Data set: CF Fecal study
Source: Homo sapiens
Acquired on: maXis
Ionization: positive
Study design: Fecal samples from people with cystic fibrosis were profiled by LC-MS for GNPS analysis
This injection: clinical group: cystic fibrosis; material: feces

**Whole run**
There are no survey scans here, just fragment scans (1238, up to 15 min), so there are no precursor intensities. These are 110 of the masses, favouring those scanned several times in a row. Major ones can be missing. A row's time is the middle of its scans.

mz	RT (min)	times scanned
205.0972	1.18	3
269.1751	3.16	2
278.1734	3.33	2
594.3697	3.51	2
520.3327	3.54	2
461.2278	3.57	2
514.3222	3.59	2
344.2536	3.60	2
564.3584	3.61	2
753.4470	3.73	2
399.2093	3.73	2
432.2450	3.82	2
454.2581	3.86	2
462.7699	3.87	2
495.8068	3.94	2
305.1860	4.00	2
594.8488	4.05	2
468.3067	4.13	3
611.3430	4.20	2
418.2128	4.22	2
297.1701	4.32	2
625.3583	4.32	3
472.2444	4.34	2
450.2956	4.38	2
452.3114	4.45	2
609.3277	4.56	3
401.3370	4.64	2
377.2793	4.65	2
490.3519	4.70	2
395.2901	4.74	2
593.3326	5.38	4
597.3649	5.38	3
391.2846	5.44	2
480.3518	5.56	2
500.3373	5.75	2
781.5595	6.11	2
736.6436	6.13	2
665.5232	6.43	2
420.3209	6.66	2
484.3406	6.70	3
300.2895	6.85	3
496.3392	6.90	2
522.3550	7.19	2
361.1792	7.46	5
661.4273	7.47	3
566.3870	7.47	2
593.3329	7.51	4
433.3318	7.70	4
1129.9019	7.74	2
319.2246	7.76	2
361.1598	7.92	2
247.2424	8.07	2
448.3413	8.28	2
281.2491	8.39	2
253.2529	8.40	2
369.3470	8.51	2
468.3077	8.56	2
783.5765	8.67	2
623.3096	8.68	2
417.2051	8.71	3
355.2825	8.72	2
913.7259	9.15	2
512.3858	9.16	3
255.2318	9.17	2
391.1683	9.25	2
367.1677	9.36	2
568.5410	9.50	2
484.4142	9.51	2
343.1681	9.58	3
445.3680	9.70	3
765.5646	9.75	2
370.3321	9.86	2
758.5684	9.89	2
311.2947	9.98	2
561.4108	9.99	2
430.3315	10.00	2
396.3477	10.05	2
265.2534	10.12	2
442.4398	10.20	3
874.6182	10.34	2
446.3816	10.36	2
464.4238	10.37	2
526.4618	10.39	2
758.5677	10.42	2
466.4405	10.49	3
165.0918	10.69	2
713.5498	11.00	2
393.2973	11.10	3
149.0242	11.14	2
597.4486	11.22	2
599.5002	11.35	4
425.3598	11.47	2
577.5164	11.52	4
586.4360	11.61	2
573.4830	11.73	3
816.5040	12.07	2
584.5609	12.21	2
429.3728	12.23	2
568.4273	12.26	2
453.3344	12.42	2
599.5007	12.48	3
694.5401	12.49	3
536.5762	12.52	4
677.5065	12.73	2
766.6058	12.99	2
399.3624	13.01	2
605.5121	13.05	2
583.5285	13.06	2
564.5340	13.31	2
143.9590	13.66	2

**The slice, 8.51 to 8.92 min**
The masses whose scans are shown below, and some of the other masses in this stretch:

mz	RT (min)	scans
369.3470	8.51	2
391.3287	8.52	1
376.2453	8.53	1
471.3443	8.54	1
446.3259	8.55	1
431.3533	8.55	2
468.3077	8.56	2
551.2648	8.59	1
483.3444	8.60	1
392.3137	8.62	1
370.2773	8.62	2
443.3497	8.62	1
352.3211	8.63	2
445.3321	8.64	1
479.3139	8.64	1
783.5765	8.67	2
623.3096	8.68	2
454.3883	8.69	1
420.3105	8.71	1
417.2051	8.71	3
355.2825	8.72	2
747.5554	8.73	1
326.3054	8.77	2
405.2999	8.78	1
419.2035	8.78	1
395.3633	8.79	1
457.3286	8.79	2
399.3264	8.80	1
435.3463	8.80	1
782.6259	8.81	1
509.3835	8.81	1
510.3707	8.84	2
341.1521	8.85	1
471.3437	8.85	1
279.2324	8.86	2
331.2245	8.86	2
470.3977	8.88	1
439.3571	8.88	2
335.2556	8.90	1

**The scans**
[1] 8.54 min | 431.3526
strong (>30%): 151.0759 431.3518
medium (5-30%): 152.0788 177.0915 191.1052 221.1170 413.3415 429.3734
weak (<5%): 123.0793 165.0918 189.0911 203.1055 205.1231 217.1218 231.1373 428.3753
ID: Composition C28H47O3+; not identified further. Class: Prenol lipids.
Peak formulas, by exact mass:
  151.0759 = C9H11O2+
  177.0915 = C11H13O2+
  221.1170 = C13H17O3+
  231.1373 = C15H19O2+
  413.3415 = C28H45O2+
  431.3518 = C28H47O3+ (precursor)

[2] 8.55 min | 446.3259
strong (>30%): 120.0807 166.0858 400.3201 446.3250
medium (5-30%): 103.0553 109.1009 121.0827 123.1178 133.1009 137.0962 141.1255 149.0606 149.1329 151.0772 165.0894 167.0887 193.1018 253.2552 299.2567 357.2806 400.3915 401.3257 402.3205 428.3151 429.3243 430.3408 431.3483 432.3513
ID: Composition C27H44NO4+; not identified further. Class: Carboxylic acids and derivatives.
Peak formulas, by exact mass:
  109.1009 = C8H13+
  120.0807 = C8H10N+
  133.1009 = C10H13+
  137.0962 = C9H13O+
  149.1329 = C11H17+
  166.0858 = C9H12NO2+
  193.1018 = C15H13+
  299.2567 = C18H35O3+
  357.2806 = C24H37O2+
  400.3201 = C26H42NO2+
  428.3151 = C27H42NO3+
  446.3250 = C27H44NO4+ (precursor)

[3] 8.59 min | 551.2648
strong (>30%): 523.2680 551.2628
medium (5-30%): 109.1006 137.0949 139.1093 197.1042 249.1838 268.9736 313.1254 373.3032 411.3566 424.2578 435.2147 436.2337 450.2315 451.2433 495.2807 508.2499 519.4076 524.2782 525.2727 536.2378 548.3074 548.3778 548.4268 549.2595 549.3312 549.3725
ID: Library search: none. No formula scored well. Mass differences fit CO to 523.2680. By mass alone: 109.1006 C8H13+.

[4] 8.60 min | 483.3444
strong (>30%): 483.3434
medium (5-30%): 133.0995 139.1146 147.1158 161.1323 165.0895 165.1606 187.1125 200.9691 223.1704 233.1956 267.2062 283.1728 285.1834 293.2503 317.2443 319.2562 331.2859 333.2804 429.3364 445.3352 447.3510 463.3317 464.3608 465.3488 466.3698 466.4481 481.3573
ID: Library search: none. No formula scored well. By mass alone: 161.1323 C12H17+, 147.1158 C11H15+.

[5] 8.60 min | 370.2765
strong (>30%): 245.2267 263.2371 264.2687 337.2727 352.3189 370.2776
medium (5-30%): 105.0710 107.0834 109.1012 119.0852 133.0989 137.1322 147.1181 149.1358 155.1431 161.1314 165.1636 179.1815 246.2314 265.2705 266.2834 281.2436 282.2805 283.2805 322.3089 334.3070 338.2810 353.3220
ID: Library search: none. No formula scored well. By mass alone: 165.1636 C12H21+, 161.1314 C12H17+, 137.1322 C10H17+, 119.0852 C9H11+, 109.1012 C8H13+.

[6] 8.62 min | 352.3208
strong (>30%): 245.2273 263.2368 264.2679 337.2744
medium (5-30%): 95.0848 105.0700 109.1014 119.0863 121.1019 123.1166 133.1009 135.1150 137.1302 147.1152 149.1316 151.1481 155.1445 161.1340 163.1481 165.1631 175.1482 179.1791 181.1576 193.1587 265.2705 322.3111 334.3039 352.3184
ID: Tentative composition C22H42NO2+.
Peak formulas, by exact mass:
  95.0848 = C7H11+
  105.0700 = C8H9+
  109.1014 = C8H13+
  119.0863 = C9H11+
  121.1019 = C9H13+
  123.1166 = C9H15+
  133.1009 = C10H13+
  149.1316 = C11H17+
  151.1481 = C11H19+
  163.1481 = C12H19+
  165.1631 = C12H21+
  175.1482 = C13H19+
  179.1791 = C13H23+
  181.1576 = C12H21O+
  193.1587 = C13H21O+
  263.2368 = C18H31O+
  264.2679 = C18H34N+
  322.3111 = C21H40NO+
  352.3184 = C22H42NO2+ (precursor)

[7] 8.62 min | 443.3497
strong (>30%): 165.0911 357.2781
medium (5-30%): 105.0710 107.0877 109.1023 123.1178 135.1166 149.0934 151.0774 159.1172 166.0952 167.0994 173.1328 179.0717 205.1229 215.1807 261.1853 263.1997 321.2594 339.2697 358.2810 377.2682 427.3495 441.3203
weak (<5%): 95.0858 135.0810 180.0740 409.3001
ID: Tentative composition C29H47O3+. The call may need more than this one scan.
Peak formulas, by exact mass:
  95.0858 = C7H11+
  135.0810 = C9H11O+
  135.1166 = C10H15+
  159.1172 = C12H15+
  165.0911 = C10H13O2+
  173.1328 = C13H17+
  205.1229 = C13H17O2+
  261.1853 = C17H25O2+
  263.1997 = C17H27O2+
  339.2697 = C24H35O+
  357.2781 = C24H37O2+

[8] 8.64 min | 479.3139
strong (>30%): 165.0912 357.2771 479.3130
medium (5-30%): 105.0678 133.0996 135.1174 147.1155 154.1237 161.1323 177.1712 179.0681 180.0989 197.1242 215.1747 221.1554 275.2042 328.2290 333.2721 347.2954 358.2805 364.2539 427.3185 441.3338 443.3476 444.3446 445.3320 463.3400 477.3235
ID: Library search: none. No formula scored well. By mass alone: 161.1323 C12H17+, 135.1174 C10H15+.

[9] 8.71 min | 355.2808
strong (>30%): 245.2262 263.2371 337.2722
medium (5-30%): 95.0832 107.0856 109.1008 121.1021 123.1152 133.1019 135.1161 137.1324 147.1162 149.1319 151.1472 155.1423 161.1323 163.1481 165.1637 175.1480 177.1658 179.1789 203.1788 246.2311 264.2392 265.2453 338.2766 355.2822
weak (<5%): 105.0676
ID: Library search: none. Ranked ion formulas (unconfirmed): C19H40NaO4+ 0.15. By mass alone: 151.1472 C11H19+, 149.1319 C11H17+, 147.1162 C11H15+, 137.1324 C10H17+, 135.1161 C10H15+, 133.1019 C10H13+, 109.1008 C8H13+, 107.0856 C8H11+.

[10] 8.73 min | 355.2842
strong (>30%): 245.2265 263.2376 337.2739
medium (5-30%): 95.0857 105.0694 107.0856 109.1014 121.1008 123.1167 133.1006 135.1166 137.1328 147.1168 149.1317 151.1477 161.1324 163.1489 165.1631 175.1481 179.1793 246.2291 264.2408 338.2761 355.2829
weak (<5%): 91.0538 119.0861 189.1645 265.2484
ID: Ion C21H39O4+, likely [M+H]+ of C21H38O4; structure open. Class: Fatty Acyls.
Peak formulas, by exact mass:
  95.0857 = C7H11+
  105.0694 = C8H9+
  107.0856 = C8H11+
  109.1014 = C8H13+
  121.1008 = C9H13+
  123.1167 = C9H15+
  133.1006 = C10H13+
  135.1166 = C10H15+
  137.1328 = C10H17+
  147.1168 = C11H15+
  149.1317 = C11H17+
  151.1477 = C11H19+
  161.1324 = C12H17+
  163.1489 = C12H19+
  165.1631 = C12H21+
  175.1481 = C13H19+
  179.1793 = C13H23+
  189.1645 = C14H21+
  245.2265 = C18H29+
  263.2376 = C18H31O+
  337.2739 = C21H37O3+
  355.2829 = C21H39O4+ (precursor)

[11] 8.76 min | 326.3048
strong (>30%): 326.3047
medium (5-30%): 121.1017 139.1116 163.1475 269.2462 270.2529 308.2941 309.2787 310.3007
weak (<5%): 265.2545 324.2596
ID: Ion C20H40NO2+, likely [M+H]+ of C20H39NO2; structure open.
Peak formulas, by exact mass:
  121.1017 = C9H13+
  139.1116 = C9H15O+
  163.1475 = C12H19+
  269.2462 = C17H33O2+
  308.2941 = C20H38NO+
  309.2787 = C20H37O2+
  326.3047 = C20H40NO2+ (precursor)

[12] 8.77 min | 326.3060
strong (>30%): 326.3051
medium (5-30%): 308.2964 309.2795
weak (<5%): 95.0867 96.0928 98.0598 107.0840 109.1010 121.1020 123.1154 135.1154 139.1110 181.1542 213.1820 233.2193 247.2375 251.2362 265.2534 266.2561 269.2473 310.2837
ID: Composition C20H40NO2+; not identified further.
Peak formulas, by exact mass:
  98.0598 = C5H8NO+
  109.1010 = C8H13+
  121.1020 = C9H13+
  139.1110 = C9H15O+
  251.2362 = C17H31O+
  265.2534 = C18H33O+
  269.2473 = C17H33O2+
  308.2964 = C20H38NO+
  309.2795 = C20H37O2+
  326.3051 = C20H40NO2+ (precursor)

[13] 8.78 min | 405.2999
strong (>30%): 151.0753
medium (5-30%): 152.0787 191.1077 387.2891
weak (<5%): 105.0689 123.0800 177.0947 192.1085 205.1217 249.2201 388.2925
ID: Ion C25H41O4+, likely [M+H]+ of C25H40O4; structure open. Class: Prenol lipids.
Possible structures for C25H40O4 [M+H]+ (probability):
  11'-Carboxy-gamma-chromanol, Cc1c(O)cc2c(c1C)OC(C)(CCCC(C)CCCC(C)CCC(=O)O)CC2: 0.55
  something else: 0.45
Peak formulas, by exact mass:
  151.0753 = C9H11O2+
  387.2891 = C25H39O3+

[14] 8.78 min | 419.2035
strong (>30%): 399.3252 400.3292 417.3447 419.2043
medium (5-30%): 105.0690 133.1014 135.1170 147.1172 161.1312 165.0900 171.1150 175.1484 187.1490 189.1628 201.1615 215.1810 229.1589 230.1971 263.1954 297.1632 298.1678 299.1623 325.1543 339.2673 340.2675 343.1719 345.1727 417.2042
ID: Tentative composition C21H32NaO7+. Some main peaks are unassigned, so the spectrum may be mixed.

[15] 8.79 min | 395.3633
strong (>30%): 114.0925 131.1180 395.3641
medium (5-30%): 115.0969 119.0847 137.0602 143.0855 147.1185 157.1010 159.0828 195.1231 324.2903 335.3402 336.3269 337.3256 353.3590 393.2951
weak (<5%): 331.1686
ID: Tentative composition C24H47N2O2+.

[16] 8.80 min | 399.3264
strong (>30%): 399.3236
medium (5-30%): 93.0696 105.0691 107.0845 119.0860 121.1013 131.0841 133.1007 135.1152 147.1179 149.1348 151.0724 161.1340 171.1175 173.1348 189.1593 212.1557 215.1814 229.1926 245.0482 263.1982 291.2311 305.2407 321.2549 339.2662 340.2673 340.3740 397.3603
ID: Composition C27H43O2+; not identified further.

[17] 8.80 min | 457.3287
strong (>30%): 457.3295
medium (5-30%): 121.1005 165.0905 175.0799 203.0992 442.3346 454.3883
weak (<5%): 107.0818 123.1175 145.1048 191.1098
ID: Composition C27H46NaO4+; not identified further. Another ion of the same compound would help confirm this.

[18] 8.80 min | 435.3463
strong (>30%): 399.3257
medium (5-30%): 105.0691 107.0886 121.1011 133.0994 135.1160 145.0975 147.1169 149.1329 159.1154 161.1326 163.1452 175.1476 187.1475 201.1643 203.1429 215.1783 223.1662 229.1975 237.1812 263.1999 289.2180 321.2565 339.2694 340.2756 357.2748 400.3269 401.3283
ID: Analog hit: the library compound | CC(CCC(=O)O)C1CCC2C3CCC4C(O)C(O)CCC4(C)C3CCC12C | [M+H]+ | delta +42.0470 | +C3H6. Ion C27H47O4+, neutral C27H46O4. The link is tentative.
Peak formulas, by exact mass:
  105.0691 = C8H9+
  121.1011 = C9H13+
  135.1160 = C10H15+
  147.1169 = C11H15+
  149.1329 = C11H17+
  161.1326 = C12H17+
  175.1476 = C13H19+
  187.1475 = C14H19+
  201.1643 = C15H21+
  203.1429 = C14H19O+
  215.1783 = C16H23+
  263.1999 = C17H27O2+
  321.2565 = C24H33+
  339.2694 = C24H35O+
  340.2756 = C24H36O+•
  399.3257 = C27H43O2+

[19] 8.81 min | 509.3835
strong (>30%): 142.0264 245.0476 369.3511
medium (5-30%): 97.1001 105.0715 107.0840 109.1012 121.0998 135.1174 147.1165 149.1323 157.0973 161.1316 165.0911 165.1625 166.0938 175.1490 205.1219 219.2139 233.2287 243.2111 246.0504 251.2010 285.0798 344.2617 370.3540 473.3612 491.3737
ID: Composition C30H53O6+; not identified further.
Peak formulas, by exact mass:
  97.1001 = C7H13+
  109.1012 = C8H13+
  135.1174 = C10H15+
  142.0264 = C6H6O4+•
  147.1165 = C11H15+
  149.1323 = C11H17+
  161.1316 = C12H17+
  165.0911 = C10H13O2+
  175.1490 = C13H19+
  205.1219 = C13H17O2+
  243.2111 = C18H27+
  251.2010 = C16H27O2+
  369.3511 = C27H45+
  473.3612 = C30H49O4+
  491.3737 = C30H51O5+

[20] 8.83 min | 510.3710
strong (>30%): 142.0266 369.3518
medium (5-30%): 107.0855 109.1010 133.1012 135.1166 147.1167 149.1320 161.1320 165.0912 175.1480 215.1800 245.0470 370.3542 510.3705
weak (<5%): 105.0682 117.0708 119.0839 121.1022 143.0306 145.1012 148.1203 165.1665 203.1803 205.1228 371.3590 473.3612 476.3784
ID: C29H52NO4P, [M+H]+: CC(C)CCCC(C)C1CCC2C3CC=C4CC(OP(=O)(O)OCCN)CCC4(C)C3CCC12C or an isomer (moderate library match).
Peak formulas, by exact mass:
  107.0855 = C8H11+
  109.1010 = C8H13+
  133.1012 = C10H13+
  135.1166 = C10H15+
  142.0266 = C2H9NO4P+
  145.1012 = C11H13+
  147.1167 = C11H15+
  149.1320 = C11H17+
  161.1320 = C12H17+
  175.1480 = C13H19+
  203.1803 = C15H23+
  215.1800 = C16H23+
  369.3518 = C27H45+
  510.3705 = C29H53NO4P+ (precursor)

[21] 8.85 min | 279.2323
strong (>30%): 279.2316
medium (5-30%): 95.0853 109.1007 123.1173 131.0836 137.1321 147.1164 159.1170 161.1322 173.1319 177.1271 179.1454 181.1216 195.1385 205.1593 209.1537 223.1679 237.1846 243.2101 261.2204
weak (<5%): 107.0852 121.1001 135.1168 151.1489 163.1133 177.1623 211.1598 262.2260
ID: Composition C18H31O2+; not identified further.
Peak formulas, by exact mass:
  95.0853 = C7H11+
  107.0852 = C8H11+
  109.1007 = C8H13+
  123.1173 = C9H15+
  135.1168 = C10H15+
  137.1321 = C10H17+
  147.1164 = C11H15+
  151.1489 = C11H19+
  161.1322 = C12H17+
  177.1271 = C12H17O+
  181.1216 = C11H17O2+
  195.1385 = C12H19O2+
  205.1593 = C14H21O+
  209.1537 = C13H21O2+
  223.1679 = C14H23O2+
  237.1846 = C15H25O2+
  243.2101 = C18H27+
  261.2204 = C18H29O+
  279.2316 = C18H31O2+ (precursor)

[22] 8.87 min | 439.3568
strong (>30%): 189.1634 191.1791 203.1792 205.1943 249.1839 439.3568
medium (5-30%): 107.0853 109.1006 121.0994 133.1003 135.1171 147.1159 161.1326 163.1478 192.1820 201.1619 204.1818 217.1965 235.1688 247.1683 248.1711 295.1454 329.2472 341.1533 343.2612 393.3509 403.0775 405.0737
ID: Composition C30H47O2+; not identified further. Class: Prenol lipids.
Peak formulas, by exact mass:
  107.0853 = C8H11+
  109.1006 = C8H13+
  133.1003 = C10H13+
  135.1171 = C10H15+
  147.1159 = C11H15+
  161.1326 = C12H17+
  163.1478 = C12H19+
  189.1634 = C14H21+
  191.1791 = C14H23+
  203.1792 = C15H23+
  205.1943 = C15H25+
  235.1688 = C15H23O2+
  247.1683 = C16H23O2+
  249.1839 = C16H25O2+
  329.2472 = C22H33O2+
  343.2612 = C23H35O2+
  393.3509 = C29H45+
  439.3568 = C30H47O2+ (precursor)

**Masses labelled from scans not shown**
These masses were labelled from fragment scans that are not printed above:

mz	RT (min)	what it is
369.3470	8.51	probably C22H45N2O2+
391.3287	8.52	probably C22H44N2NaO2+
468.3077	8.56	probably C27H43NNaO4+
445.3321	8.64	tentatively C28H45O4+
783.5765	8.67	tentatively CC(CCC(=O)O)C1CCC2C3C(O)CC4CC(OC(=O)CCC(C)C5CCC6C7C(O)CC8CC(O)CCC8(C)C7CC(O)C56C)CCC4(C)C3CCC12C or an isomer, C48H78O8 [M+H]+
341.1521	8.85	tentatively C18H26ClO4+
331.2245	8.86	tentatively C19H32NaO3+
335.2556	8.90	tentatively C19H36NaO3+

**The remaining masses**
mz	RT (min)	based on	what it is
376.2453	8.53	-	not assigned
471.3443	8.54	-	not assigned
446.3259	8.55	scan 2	C27H44NO4+
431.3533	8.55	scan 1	C28H47O3+
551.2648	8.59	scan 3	not assigned
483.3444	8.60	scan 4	not assigned
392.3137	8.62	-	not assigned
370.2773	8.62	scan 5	not assigned
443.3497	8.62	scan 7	tentatively C29H47O3+
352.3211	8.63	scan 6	tentatively C22H42NO2+
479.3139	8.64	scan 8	not assigned
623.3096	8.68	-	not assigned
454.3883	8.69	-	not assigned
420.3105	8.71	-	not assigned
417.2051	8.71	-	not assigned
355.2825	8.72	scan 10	probably C21H38O4 [M+H]+
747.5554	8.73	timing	probably [M+H-2H2O]+ of the molecule that gives 783.5765 (C48H78O8)
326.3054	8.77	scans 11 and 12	probably C20H39NO2 [M+H]+
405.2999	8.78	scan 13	probably C25H40O4 [M+H]+
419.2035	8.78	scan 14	tentatively C21H32NaO7+ (the spectrum may be mixed)
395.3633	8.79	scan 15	tentatively C24H47N2O2+
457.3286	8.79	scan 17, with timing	probably [M+Na]+ of the molecule that gives 435.3463 (C27H46O4)
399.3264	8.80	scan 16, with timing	probably [M+H-2H2O]+ of the molecule that gives 435.3463 (C27H46O4)
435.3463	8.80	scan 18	probably C27H46O4 [M+H]+
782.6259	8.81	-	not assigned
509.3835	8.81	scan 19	C30H53O6+
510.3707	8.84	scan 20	tentatively CC(C)CCCC(C)C1CCC2C3CC=C4CC(OP(=O)(O)OCCN)CCC4(C)C3CCC12C or an isomer, C29H52NO4P [M+H]+
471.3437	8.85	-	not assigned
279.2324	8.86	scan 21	C18H31O2+
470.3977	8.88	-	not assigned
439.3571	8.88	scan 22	C30H47O2+

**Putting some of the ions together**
- At 8.67 min, 2 masses probably come from one molecule, tentatively CC(CCC(=O)O)C1CCC2C3C(O)CC4CC(OC(=O)CCC(C)C5CCC6C7C(O)CC8CC(O)CCC8(C)C7CC(O)C56C)CCC4(C)C3CCC12C or an isomer (C48H78O8): 783.5765 [M+H]+ and 747.5554 [M+H-2H2O]+.
- At 8.80 min, 3 masses probably come from one molecule, C27H46O4: 435.3463 [M+H]+, 457.3286 [M+Na]+ and 399.3264 [M+H-2H2O]+.